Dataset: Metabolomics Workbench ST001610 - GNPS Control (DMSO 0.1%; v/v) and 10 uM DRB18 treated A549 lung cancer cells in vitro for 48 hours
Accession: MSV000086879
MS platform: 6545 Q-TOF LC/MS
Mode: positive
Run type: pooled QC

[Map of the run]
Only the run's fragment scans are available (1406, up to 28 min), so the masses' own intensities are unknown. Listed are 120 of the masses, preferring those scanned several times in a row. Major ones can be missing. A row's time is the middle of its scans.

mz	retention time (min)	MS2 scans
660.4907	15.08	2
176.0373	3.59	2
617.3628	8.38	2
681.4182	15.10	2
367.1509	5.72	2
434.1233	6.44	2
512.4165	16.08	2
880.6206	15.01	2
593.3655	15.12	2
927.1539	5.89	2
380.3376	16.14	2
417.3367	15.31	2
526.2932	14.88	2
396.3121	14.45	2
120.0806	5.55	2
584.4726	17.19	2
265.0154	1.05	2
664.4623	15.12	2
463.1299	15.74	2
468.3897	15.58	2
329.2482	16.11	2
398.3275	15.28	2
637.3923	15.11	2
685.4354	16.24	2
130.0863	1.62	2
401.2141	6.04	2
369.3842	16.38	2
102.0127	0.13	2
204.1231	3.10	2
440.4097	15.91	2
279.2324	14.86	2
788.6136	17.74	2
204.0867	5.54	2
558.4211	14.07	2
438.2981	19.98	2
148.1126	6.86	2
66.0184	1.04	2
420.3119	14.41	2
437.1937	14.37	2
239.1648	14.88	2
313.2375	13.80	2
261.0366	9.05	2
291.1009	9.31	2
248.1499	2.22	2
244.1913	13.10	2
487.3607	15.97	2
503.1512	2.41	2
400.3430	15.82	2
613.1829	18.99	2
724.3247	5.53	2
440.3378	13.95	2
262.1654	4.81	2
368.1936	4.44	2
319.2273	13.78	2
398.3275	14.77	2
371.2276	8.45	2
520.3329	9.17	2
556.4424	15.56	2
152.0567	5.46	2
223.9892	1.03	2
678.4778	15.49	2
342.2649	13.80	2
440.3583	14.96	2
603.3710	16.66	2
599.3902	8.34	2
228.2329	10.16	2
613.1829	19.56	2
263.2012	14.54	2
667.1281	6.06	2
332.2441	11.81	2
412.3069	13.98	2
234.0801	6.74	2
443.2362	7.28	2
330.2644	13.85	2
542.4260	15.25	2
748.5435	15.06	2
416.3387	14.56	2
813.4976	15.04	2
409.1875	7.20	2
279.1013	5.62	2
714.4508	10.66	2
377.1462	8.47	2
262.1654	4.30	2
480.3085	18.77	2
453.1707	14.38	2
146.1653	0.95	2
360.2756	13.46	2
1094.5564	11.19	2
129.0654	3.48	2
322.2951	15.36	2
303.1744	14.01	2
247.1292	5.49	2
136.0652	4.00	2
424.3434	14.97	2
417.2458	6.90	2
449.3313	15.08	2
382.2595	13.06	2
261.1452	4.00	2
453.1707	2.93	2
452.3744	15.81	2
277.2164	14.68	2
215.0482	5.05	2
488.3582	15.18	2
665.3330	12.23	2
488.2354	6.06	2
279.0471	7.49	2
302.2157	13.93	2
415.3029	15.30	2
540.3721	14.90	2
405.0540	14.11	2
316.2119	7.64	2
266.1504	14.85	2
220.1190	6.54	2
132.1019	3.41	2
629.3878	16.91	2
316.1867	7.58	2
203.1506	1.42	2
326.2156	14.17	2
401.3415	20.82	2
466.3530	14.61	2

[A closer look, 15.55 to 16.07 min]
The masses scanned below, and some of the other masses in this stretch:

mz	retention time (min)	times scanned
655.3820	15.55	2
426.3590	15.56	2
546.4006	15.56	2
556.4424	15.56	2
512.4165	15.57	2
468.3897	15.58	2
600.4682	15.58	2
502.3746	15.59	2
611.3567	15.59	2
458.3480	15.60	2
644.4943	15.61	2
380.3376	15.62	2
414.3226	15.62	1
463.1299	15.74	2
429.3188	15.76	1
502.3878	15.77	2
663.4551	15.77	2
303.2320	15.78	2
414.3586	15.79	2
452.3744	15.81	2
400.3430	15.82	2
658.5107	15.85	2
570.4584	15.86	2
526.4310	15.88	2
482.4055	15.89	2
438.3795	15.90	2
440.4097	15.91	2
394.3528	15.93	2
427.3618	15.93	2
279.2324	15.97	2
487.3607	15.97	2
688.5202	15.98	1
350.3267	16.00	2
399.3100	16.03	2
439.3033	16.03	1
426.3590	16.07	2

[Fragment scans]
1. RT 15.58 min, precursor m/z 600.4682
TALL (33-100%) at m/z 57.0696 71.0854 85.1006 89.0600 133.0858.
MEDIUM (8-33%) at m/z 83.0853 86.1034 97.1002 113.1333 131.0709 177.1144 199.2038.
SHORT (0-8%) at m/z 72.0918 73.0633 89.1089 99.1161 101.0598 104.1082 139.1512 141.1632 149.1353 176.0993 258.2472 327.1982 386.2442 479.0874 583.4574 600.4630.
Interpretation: Composition C30H66NO10+; not identified further. (p = 1.00). Likely class: Organooxygen compounds.
Peak assignments:
- 57.0696: C4H9+
- 71.0854: C5H11+
- 83.0853: C6H11+
- 85.1006: C6H13+
- 89.0600: C4H9O2+
- 97.1002: C7H13+
- 99.1161: C7H15+
- 101.0598: C5H9O2+
- 113.1333: C8H17+
- 131.0709: C6H11O3+
- 133.0858: C6H13O3+
- 141.1632: C10H21+
- 177.1144: C11H15NO+•
- 600.4630: C30H66NO10+ (precursor)

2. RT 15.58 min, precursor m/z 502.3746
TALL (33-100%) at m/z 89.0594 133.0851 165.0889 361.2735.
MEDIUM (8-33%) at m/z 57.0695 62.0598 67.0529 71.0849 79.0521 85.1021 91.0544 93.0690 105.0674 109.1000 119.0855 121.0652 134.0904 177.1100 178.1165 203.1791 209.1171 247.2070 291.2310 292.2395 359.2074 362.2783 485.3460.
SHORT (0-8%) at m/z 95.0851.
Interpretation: Composition C27H52NO7+; not identified further. (p = 0.90). Likely class: Phenol ethers.
Peak assignments:
- 57.0695: C4H9+
- 71.0849: C5H11+
- 91.0544: C7H7+
- 93.0690: C7H9+
- 95.0851: C7H11+
- 119.0855: C9H11+
- 121.0652: C8H9O+
- 203.1791: C15H23+
- 209.1171: C12H17O3+
- 359.2074: C18H31O7+ (C9H21N lost)
- 485.3460: C27H49O7+ (NH3 lost)

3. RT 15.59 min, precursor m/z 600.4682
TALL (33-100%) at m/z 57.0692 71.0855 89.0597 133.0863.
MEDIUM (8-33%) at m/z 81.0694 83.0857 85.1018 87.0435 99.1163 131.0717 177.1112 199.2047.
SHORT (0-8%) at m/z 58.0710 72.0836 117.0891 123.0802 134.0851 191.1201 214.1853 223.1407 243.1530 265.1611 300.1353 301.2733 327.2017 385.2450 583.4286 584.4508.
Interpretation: Tentative: Polidocanol (C30H62O10, [M+NH4]+), C(CCCCCC)CCCCCOCCOCCOCCOCCOCCOCCOCCOCCOCCO, or a close isomer. Chain, branch and double-bond positions are not determined. (Organic oxygen compounds / Organooxygen compounds).
Peak assignments:
- 57.0692: C4H9+
- 71.0855: C5H11+
- 85.1018: C6H13+
- 89.0597: C4H9O2+
- 133.0863: C6H13O3+
- 177.1112: C8H17O4+
- 301.2733: C18H37O3+

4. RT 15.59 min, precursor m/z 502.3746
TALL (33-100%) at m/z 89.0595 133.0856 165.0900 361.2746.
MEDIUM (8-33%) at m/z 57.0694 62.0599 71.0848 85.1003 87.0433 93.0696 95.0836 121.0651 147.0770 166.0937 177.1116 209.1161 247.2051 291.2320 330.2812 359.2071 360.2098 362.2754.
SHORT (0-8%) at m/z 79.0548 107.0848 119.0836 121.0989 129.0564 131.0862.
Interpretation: Composition C27H52NO7+; not identified further. (p = 1.00). Likely class: Benzene and substituted derivatives.
Peak assignments:
- 57.0694: C4H9+
- 71.0848: C5H11+
- 79.0548: C6H7+
- 85.1003: C6H13+
- 87.0433: C4H7O2+
- 93.0696: C7H9+
- 107.0848: C8H11+
- 121.0651: C8H9O+
- 131.0862: C10H11+
- 165.0900: C10H13O2+
- 209.1161: C12H17O3+
- 247.2051: C17H27O+
- 359.2071: C18H31O7+ (C9H21N lost)

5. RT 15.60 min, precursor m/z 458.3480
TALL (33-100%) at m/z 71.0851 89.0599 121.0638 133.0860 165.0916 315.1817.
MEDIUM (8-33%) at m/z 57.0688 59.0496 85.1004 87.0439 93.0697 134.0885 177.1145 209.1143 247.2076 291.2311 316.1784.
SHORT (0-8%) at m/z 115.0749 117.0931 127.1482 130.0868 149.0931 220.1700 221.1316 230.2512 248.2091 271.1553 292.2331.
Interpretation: Composition C25H48NO6+; not identified further. (p = 1.00). Likely class: Benzene and substituted derivatives.
Peak assignments:
- 59.0496: C3H7O+
- 71.0851: C5H11+
- 85.1004: C6H13+
- 87.0439: C4H7O2+
- 93.0697: C7H9+
- 115.0749: C6H11O2+
- 121.0638: C8H9O+
- 127.1482: C9H19+
- 165.0916: C10H13O2+
- 220.1700: C14H22NO+
- 221.1316: C17H17+

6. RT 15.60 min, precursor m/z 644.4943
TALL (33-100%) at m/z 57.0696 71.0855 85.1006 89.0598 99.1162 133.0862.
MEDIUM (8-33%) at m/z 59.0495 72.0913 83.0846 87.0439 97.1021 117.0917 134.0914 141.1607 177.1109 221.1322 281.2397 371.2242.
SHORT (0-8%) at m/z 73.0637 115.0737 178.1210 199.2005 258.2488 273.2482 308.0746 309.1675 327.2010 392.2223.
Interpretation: [M+NH4]+ of C32H66O11; a weak lead is CCCCCCCCCCCCOCCOCCOCCOCCOCCOCCOCCOCCOCCOCCO or something close to it. (p = 0.51). Likely class: Organooxygen compounds.
Peak assignments:
- 57.0696: C4H9+
- 59.0495: C3H7O+
- 71.0855: C5H11+
- 83.0846: C6H11+
- 85.1006: C6H13+
- 87.0439: C4H7O2+
- 89.0598: C4H9O2+
- 99.1162: C7H15+
- 117.0917: C6H13O2+
- 133.0862: C6H13O3+
- 221.1322: C17H17+
- 327.2010: C14H31O8+

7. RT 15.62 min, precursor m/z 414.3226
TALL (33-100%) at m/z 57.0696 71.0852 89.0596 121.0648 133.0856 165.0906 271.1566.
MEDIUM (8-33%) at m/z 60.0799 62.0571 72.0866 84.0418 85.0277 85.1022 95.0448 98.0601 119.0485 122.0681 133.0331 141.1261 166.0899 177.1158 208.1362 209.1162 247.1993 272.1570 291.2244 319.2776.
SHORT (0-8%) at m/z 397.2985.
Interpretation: [M+NH4]+ of C23H40O5; a weak lead is nonoxynol 4, CCCCCCCCCc1ccc(OCCOCCOCCOCCO)cc1 or something close to it. (p = 0.50).
Peak assignments:
- 57.0696: C4H9+
- 71.0852: C5H11+
- 85.0277: C4H5O2+
- 119.0485: C8H7O+
- 121.0648: C8H9O+
- 165.0906: C10H13O2+
- 209.1162: C12H17O3+

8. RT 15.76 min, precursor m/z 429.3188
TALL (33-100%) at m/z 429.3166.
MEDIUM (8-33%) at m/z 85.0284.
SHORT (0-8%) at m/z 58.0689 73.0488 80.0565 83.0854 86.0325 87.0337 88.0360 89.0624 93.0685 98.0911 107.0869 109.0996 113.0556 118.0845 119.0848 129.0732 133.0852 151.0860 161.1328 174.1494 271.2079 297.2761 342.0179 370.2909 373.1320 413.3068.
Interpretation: Losses from the precursor: C5H8O4 to 297.2761. Small ions: 174.1494 C9H20NO2+, 161.1328 C12H17+, 119.0848 C9H11+, 85.0284 C4H5O2+, 83.0854 C6H11+.

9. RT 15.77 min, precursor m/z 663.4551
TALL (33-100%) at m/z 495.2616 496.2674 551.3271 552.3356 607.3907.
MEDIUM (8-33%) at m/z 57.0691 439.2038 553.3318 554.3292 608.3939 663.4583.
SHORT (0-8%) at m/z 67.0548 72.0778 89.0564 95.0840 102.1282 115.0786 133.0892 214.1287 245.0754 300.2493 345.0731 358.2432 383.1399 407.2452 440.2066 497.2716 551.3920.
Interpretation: [M+H]+ of C42H63O4P, probably Tris(2,4-di-tert-butylphenyl)phosphate, CC(C)(C)c1ccc(OP(=O)(Oc2ccc(C(C)(C)C)cc2C(C)(C)C)Oc2ccc(C(C)(C)C)cc2C(C)(C)C)c(C(C)(C)C)c1. (p = 0.80). Likely class: Organic phosphoric acids and derivatives.
Chance of each structure for C42H63O4P [M+H]+:
- Tris(2,4-di-tert-butylphenyl)phosphate, CC(C)(C)c1ccc(OP(=O)(Oc2ccc(C(C)(C)C)cc2C(C)(C)C)Oc2ccc(C(C)(C)C)cc2C(C)(C)C)c(C(C)(C)C)c1, p=0.80
- something else, p=0.20
Peak assignments:
- 57.0691: C4H9+ (*C(C)(C)C)
- 383.1399: C22H24O4P+
- 439.2038: C26H32O4P+
- 551.3271: C34H48O4P+ (C8H16 lost)
- 552.3356: C34H49O4P+•
- 607.3907: C38H56O4P+ (C4H8 lost)
- 663.4583: C42H64O4P+ (precursor)

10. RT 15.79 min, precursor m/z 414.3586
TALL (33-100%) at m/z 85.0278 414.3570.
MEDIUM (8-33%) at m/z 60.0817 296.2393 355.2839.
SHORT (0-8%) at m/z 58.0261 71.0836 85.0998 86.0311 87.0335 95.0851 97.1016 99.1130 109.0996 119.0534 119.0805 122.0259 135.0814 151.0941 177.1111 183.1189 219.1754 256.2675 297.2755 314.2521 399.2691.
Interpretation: Lipid: CAR 17:0 (C24H47NO4, [M+H]+).
Peak assignments:
- 85.0278: C4H5O2+
- 95.0851: C7H11+
- 355.2839: C21H39O4+ (C3H9N lost)
- 414.3570: C24H48NO4+ (precursor)

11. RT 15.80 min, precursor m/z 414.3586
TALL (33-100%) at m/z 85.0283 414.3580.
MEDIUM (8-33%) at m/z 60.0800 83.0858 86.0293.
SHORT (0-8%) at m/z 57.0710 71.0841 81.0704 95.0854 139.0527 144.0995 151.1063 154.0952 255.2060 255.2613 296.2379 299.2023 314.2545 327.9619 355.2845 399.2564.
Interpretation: CAR 17:0, C24H47NO4, [M+H]+; acylcarnitine by its class-specific fragments.
Peak assignments:
- 60.0800: C3H10N+
- 83.0858: C6H11+
- 85.0283: C4H5O2+
- 355.2845: C21H39O4+ (C3H9N lost)
- 414.3580: C24H48NO4+ (precursor)

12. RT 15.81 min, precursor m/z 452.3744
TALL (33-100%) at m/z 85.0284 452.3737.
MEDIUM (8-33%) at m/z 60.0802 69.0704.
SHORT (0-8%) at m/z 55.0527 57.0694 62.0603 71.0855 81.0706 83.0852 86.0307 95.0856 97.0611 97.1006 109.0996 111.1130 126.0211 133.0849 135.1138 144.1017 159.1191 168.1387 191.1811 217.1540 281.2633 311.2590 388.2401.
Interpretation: Composition C27H50NO4+; not identified further. (p = 1.00). Likely class: Fatty Acyls.
Peak assignments:
- 60.0802: C3H10N+
- 69.0704: C5H9+
- 83.0852: C6H11+
- 85.0284: C4H5O2+
- 97.1006: C7H13+
- 144.1017: C7H14NO2+
- 311.2590: C19H35O3+ (C8H15NO lost)
- 452.3737: C27H50NO4+ (precursor)

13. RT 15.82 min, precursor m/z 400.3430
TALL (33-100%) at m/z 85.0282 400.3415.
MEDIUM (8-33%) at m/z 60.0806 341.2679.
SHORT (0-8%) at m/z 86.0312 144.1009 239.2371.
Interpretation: Composition C23H46NO4+; not identified further. (p = 1.00). Likely class: Fatty Acyls.
Peak assignments:
- 60.0806: C3H10N+
- 85.0282: C4H5O2+
- 341.2679: C20H37O4+ (C3H9N lost)
- 400.3415: C23H46NO4+ (precursor)

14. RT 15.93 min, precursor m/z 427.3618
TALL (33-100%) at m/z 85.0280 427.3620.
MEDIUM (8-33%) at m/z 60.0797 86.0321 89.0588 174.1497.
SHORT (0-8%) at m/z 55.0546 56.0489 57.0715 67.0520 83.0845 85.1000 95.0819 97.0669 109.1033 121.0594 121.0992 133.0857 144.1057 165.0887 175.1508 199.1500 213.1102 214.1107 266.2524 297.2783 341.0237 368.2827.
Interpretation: Ion formula probably C25H48NO4+. The selected precursor is its M+1 isotope peak. (p = 0.65)

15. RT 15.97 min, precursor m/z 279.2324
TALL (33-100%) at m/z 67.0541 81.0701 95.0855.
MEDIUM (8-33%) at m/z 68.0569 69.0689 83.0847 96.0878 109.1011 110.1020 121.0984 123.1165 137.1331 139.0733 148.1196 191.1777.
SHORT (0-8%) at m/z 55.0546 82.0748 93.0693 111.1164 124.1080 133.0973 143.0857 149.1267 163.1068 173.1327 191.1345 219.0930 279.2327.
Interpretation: Composition C18H31O2+; not identified further. (p = 1.00). Likely class: Fatty Acyls.
Peak assignments:
- 55.0546: C4H7+
- 67.0541: C5H7+
- 69.0689: C5H9+
- 81.0701: C6H9+ (C12H22O2 lost)
- 83.0847: C6H11+ (C12H20O2 lost)
- 93.0693: C7H9+ (C11H22O2 lost)
- 95.0855: C7H11+ (C11H20O2 lost)
- 109.1011: C8H13+ (C10H18O2 lost)
- 111.1164: C8H15+ (C10H16O2 lost)
- 123.1165: C9H15+ (C9H16O2 lost)
- 137.1331: C10H17+ (C8H14O2 lost)
- 143.0857: C11H11+
- 279.2327: C18H31O2+ (precursor)

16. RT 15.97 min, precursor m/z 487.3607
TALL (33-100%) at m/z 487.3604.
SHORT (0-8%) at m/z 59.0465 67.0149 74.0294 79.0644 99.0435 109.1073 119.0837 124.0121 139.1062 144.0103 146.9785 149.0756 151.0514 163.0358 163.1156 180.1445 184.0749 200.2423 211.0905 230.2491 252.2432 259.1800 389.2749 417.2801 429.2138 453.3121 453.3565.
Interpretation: Ion formula probably C25H52NaO7+. Another ion of the same compound would help confirm this.

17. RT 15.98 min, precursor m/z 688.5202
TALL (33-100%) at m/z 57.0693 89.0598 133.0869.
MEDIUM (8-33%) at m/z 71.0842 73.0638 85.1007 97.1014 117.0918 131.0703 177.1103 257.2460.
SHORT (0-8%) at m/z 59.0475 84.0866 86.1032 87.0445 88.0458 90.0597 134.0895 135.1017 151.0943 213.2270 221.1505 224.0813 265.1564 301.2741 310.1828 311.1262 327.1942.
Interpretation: Small ions: 135.1017 C6H15O3+, 131.0703 C6H11O3+, 97.1014 C7H13+, 89.0598 C4H9O2+, 87.0445 C4H7O2+, 85.1007 C6H13+, 57.0693 C4H9+.

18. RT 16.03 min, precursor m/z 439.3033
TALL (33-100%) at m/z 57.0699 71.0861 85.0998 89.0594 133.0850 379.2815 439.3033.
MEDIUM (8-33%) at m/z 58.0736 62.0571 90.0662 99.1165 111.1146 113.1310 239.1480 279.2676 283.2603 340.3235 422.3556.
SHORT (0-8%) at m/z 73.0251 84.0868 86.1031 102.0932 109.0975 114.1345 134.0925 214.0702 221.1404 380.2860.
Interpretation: Losses from the precursor: C2H4O2 to 379.2815. Small ions: 99.1165 C7H15+, 89.0594 C4H9O2+, 71.0861 C5H11+, 57.0699 C4H9+.

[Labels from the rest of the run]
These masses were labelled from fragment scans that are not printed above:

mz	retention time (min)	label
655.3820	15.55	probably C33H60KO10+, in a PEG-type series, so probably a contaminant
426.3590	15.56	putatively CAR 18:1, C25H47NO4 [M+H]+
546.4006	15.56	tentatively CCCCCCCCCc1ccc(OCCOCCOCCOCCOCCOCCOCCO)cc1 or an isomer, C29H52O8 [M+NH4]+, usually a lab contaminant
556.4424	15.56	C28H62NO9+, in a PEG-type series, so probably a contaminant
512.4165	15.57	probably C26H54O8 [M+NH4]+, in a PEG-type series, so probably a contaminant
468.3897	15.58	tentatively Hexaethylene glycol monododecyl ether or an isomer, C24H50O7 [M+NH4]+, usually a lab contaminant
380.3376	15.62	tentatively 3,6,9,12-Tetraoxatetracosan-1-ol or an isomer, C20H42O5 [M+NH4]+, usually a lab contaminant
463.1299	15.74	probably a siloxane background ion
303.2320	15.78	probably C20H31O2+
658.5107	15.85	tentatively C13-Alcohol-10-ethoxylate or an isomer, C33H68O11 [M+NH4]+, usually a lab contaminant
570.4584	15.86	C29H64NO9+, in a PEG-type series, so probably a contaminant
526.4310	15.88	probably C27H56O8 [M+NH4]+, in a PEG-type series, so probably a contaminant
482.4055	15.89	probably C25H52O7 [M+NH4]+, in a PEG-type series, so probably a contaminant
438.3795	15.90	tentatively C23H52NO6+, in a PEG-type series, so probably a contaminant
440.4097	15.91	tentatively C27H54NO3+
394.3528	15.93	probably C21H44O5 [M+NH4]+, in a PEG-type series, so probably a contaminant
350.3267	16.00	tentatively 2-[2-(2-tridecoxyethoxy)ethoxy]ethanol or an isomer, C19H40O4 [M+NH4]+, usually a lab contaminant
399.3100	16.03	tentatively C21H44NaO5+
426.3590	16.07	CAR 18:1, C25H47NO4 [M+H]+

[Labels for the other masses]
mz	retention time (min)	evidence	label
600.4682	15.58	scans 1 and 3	tentatively Polidocanol or an isomer, C30H62O10 [M+NH4]+, usually a lab contaminant
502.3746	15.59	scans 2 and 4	C27H52NO7+, in a PEG-type series, so probably a contaminant
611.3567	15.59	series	probably an ethoxylated polymer, one of a series with steps of C2H4O
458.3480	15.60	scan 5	C25H48NO6+, in a PEG-type series, so probably a contaminant
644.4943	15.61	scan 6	tentatively CCCCCCCCCCCCOCCOCCOCCOCCOCCOCCOCCOCCOCCOCCO or an isomer, C32H66O11 [M+NH4]+, usually a lab contaminant
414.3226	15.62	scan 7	tentatively nonoxynol 4 or an isomer, C23H40O5 [M+NH4]+, usually a lab contaminant
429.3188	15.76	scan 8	no label
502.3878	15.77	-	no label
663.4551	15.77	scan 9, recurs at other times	likely Tris(2,4-di-tert-butylphenyl)phosphate, C42H63O4P [M+H]+, usually a lab contaminant (perhaps background, or a peak's tail)
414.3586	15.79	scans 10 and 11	CAR 17:0, C24H47NO4 [M+H]+
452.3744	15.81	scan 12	C27H50NO4+
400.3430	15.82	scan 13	C23H46NO4+
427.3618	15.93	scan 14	perhaps an isotope peak of C25H48NO4+
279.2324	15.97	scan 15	C18H31O2+
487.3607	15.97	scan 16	tentatively C25H52NaO7+
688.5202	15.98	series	probably an ethoxylated polymer, one of a series with steps of C2H4O
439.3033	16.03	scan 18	no label